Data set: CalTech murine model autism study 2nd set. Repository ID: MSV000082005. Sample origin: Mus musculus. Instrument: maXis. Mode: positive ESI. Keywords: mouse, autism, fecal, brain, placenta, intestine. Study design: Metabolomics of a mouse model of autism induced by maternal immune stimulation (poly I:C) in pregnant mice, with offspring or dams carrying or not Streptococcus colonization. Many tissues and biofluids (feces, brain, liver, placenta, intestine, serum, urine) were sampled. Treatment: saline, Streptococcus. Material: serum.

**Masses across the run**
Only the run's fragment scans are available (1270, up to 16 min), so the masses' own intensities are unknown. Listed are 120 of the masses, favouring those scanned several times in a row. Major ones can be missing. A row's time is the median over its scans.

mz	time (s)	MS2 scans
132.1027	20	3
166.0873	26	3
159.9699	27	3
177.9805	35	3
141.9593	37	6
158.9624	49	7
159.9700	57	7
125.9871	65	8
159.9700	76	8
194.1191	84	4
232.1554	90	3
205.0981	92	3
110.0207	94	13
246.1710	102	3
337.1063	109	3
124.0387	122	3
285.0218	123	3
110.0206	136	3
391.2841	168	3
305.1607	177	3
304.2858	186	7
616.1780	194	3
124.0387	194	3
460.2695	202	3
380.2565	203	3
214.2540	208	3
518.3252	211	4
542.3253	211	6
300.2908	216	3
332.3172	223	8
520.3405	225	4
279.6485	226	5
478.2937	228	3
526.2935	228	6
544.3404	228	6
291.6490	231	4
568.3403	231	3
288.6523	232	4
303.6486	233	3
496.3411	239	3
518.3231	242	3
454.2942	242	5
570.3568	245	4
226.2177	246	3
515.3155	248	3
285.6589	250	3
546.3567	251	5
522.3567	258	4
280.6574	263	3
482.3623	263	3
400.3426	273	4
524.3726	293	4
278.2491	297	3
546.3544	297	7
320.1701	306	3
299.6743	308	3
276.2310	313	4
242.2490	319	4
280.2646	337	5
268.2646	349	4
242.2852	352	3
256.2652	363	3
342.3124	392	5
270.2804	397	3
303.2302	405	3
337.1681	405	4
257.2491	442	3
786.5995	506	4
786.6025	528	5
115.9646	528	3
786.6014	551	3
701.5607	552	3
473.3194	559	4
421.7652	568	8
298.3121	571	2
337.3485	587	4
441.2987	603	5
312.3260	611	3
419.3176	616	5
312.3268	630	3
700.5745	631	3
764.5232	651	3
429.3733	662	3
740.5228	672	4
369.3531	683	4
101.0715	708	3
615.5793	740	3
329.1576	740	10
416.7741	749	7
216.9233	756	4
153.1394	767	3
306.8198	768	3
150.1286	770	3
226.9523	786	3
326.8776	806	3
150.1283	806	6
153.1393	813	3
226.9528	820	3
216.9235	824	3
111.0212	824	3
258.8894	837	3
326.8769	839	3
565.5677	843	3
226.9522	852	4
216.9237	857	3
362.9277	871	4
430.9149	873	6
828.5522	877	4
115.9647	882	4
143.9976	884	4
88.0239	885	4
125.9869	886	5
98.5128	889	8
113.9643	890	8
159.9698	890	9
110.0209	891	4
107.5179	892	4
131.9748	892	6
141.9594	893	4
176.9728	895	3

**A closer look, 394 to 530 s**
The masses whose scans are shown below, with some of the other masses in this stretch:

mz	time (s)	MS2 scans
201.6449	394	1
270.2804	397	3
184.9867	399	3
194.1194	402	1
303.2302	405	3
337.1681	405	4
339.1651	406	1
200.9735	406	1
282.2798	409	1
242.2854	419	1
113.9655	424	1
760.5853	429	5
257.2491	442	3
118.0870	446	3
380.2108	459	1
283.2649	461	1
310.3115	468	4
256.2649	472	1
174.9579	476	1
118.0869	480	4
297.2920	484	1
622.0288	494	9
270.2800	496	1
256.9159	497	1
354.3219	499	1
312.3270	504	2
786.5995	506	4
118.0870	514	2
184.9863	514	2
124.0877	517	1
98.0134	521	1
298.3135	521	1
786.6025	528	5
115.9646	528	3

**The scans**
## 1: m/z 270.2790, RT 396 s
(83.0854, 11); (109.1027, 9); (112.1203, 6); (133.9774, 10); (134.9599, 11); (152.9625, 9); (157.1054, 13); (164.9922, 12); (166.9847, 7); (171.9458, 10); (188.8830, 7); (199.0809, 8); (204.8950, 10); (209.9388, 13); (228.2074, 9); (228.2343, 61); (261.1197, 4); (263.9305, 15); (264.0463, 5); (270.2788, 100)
Best ion formula, uncertain: C17H36NO+.

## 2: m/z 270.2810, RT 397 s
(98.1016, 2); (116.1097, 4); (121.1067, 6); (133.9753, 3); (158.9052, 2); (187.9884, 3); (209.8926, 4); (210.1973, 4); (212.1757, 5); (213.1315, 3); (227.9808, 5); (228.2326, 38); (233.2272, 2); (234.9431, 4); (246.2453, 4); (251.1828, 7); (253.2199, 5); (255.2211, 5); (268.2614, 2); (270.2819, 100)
Ion C17H36NO+, likely [M+H]+ of C17H35NO; structure open. A better scan would help confirm this. Confidence 0.83.
Candidates for C17H35NO [M+H]+, with the chance of each: 0.13 N-propyltetradecanamide, CCCCCCCCCCCCCC(=O)NCCC; 0.87 not listed
Peak formulas, by exact mass: 270.2819 precursor; 228.2326 C14H30NO+ (loss of C3H6)

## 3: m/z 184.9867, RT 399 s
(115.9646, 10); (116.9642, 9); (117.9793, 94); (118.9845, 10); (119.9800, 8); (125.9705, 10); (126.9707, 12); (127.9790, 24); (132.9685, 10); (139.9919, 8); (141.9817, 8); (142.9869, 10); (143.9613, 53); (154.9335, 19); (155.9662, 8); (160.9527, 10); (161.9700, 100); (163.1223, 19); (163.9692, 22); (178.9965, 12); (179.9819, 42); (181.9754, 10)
Reads as inorganic or metal-containing ion. Confidence 0.80.

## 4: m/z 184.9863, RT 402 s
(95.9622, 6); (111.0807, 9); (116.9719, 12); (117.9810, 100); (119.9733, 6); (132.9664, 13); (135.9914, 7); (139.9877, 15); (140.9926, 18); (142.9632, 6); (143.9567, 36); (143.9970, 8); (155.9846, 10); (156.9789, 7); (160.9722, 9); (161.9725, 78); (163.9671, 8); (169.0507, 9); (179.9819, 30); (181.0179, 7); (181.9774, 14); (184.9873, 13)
Reads as inorganic or metal-containing ion. Confidence 0.80.

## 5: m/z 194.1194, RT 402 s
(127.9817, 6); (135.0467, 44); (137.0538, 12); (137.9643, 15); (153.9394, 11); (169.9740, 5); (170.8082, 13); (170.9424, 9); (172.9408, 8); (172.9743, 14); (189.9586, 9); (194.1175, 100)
Best ion formula, uncertain: C11H16NO2+. A better scan would help confirm this. Some main peaks are unassigned, so the spectrum may be mixed.

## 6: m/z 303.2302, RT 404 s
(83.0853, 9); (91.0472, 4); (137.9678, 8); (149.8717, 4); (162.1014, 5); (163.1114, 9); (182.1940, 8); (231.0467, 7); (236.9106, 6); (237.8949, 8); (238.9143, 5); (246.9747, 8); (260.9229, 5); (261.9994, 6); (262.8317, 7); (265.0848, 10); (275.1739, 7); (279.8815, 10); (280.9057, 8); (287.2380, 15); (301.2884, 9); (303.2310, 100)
Best ion formula, uncertain: C18H32NaO2+. Another ion of the same compound would help confirm this.

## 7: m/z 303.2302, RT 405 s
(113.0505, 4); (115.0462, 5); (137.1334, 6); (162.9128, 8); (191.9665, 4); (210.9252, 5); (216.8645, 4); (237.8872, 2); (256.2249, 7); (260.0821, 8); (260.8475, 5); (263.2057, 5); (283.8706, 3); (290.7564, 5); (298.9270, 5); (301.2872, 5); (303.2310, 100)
Ion formula C18H32NaO2+; adduct and structure open. Another ion of the same compound would help confirm this.

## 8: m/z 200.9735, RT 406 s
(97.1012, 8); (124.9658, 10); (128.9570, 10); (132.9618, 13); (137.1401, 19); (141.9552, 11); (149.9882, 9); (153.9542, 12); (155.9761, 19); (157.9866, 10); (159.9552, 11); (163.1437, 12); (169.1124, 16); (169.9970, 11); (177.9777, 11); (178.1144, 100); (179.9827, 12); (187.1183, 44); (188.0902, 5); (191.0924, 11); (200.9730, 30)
No annotation.

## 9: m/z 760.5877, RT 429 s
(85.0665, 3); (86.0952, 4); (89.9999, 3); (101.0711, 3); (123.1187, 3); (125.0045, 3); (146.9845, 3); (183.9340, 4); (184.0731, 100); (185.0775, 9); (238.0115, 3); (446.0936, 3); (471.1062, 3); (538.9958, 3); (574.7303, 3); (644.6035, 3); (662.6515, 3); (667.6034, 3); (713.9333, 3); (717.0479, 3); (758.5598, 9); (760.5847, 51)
Probably PC 34:1, C42H82NO8P, as [M+H]+. A better scan would help confirm this. Confidence 0.88.
Peak formulas, by exact mass: 760.5847 precursor; 184.0731 C5H15NO4P+

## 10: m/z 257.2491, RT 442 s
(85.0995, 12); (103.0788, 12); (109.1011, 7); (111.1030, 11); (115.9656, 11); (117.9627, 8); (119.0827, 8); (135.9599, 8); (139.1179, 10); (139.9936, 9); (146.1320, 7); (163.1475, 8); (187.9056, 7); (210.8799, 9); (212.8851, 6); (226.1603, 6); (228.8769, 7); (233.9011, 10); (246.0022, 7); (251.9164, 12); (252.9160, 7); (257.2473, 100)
Best ion formula, uncertain: C16H33O2+. A better scan would help confirm this.

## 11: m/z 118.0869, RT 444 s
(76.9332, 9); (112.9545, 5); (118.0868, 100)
Best ion formula, uncertain: C5H12NO2+.

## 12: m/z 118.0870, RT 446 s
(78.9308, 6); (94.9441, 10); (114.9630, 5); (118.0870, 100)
Best ion formula, uncertain: C5H12NO2+.

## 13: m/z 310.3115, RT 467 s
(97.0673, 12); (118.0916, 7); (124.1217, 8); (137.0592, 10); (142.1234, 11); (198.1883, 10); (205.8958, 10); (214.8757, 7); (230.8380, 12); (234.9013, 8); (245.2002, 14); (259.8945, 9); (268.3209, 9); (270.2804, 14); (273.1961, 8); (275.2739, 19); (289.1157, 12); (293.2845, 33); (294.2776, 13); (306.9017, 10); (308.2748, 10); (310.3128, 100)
Ion C20H40NO+, likely [M+H]+ of C20H39NO; structure open.

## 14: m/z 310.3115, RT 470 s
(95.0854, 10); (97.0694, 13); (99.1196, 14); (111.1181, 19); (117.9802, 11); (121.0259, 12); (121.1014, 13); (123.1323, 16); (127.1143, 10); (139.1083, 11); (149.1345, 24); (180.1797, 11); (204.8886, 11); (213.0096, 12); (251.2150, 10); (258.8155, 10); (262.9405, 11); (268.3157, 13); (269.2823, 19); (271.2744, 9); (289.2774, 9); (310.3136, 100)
Best ion formula, uncertain: C20H40NO+. Some main peaks are unassigned, so the spectrum may be mixed.

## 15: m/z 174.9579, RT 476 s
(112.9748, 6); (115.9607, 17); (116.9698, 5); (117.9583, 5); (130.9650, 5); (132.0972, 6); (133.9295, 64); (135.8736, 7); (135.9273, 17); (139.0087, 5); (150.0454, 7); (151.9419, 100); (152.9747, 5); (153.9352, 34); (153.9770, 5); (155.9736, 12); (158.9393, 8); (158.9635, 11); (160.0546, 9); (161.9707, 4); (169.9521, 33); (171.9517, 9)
Reads as inorganic or metal-containing ion. Confidence 0.80.

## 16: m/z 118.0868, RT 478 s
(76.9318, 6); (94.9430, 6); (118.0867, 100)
Best ion formula, uncertain: C5H12NO2+.

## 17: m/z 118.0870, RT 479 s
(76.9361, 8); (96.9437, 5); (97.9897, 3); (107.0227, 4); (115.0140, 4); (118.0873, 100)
Best ion formula, uncertain: C5H12NO2+.

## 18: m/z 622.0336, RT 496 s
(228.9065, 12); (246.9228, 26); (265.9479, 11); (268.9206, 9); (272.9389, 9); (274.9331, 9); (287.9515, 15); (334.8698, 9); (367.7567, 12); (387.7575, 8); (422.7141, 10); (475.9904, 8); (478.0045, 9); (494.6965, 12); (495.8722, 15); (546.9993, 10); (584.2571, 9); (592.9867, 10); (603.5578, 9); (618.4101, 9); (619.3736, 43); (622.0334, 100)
Losses from the precursor: C2H5NO2 to 546.9993.

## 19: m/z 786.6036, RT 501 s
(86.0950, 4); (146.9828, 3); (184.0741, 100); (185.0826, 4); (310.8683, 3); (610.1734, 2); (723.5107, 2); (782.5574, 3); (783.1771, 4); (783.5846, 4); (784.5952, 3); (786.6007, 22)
Ion formula C44H85NO8P+; adduct and structure open. Confidence 0.98. Class: Glycerophospholipids. A better scan would help confirm this.
Peak formulas, by exact mass: 786.6007 precursor; 185.0826 C9H13O4+; 184.0741 C5H15NO4P+

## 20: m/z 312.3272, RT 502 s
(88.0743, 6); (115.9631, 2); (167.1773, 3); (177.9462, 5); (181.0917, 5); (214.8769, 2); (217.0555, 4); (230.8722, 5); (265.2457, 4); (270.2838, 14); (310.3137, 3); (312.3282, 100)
Best ion formula, uncertain: C20H42NO+. A better scan would help confirm this.

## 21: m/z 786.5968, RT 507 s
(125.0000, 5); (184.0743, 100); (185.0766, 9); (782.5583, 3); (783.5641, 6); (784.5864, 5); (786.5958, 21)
Best ion formula, uncertain: C44H85NO8P+. Confidence 0.74. Class: Glycerophospholipids.
Peak formulas, by exact mass: 786.5958 precursor; 184.0743 C5H15NO4P+; 125.0000 C2H6O4P+

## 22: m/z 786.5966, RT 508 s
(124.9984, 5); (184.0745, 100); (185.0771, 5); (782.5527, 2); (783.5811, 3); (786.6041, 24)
Ion formula C44H85NO8P+; adduct and structure open. Confidence 0.96. Class: Glycerophospholipids.
Peak formulas, by exact mass: 786.6041 precursor; 184.0745 C5H15NO4P+

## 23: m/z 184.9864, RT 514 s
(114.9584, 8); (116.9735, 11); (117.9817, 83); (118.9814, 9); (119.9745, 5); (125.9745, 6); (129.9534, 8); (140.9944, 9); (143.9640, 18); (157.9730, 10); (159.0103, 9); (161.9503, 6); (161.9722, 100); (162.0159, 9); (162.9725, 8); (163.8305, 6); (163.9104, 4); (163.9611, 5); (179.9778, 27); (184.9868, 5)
Reads as inorganic or metal-containing ion. Confidence 0.80.

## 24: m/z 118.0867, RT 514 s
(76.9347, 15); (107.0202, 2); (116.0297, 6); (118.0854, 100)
Ion formula C5H12NO2+; adduct and structure open.

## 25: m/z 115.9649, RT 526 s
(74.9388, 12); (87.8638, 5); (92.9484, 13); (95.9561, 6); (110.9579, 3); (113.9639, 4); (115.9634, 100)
Reads as inorganic or metal-containing ion. Confidence 0.80.

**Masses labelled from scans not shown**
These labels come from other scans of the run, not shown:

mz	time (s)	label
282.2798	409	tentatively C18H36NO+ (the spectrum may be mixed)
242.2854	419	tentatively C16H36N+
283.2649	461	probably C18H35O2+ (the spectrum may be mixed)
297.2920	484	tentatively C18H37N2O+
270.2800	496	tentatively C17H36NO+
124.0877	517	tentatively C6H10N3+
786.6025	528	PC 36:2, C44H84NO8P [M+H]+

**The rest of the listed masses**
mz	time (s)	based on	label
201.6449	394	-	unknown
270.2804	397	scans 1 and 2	probably C17H35NO [M+H]+
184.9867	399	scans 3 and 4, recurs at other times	probably an inorganic or metal-containing ion (perhaps background, or a peak's tail)
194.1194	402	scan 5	tentatively C11H16NO2+ (the spectrum may be mixed)
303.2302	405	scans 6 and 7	tentatively C18H32NaO2+
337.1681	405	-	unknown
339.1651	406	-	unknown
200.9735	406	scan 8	unknown
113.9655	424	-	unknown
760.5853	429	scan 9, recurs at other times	likely PC 34:1, C42H82NO8P [M+H]+ (perhaps background, or a peak's tail)
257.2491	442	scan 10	tentatively C16H33O2+
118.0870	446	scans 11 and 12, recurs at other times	tentatively C5H12NO2+ (perhaps background, or a peak's tail)
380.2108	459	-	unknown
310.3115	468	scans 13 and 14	probably C20H39NO [M+H]+
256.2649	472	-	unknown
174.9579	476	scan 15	probably an inorganic or metal-containing ion
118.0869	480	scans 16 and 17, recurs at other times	tentatively C5H12NO2+ (perhaps background, or a peak's tail)
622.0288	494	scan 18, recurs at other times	unknown (perhaps background, or a peak's tail)
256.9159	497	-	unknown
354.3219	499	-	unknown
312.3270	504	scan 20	tentatively C20H42NO+
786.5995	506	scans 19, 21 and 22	probably C44H85NO8P+
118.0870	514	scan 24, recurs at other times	probably C5H12NO2+ (perhaps background, or a peak's tail)
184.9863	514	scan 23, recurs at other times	probably an inorganic or metal-containing ion (perhaps background, or a peak's tail)
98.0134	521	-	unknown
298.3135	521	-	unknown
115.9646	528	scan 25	probably an inorganic or metal-containing ion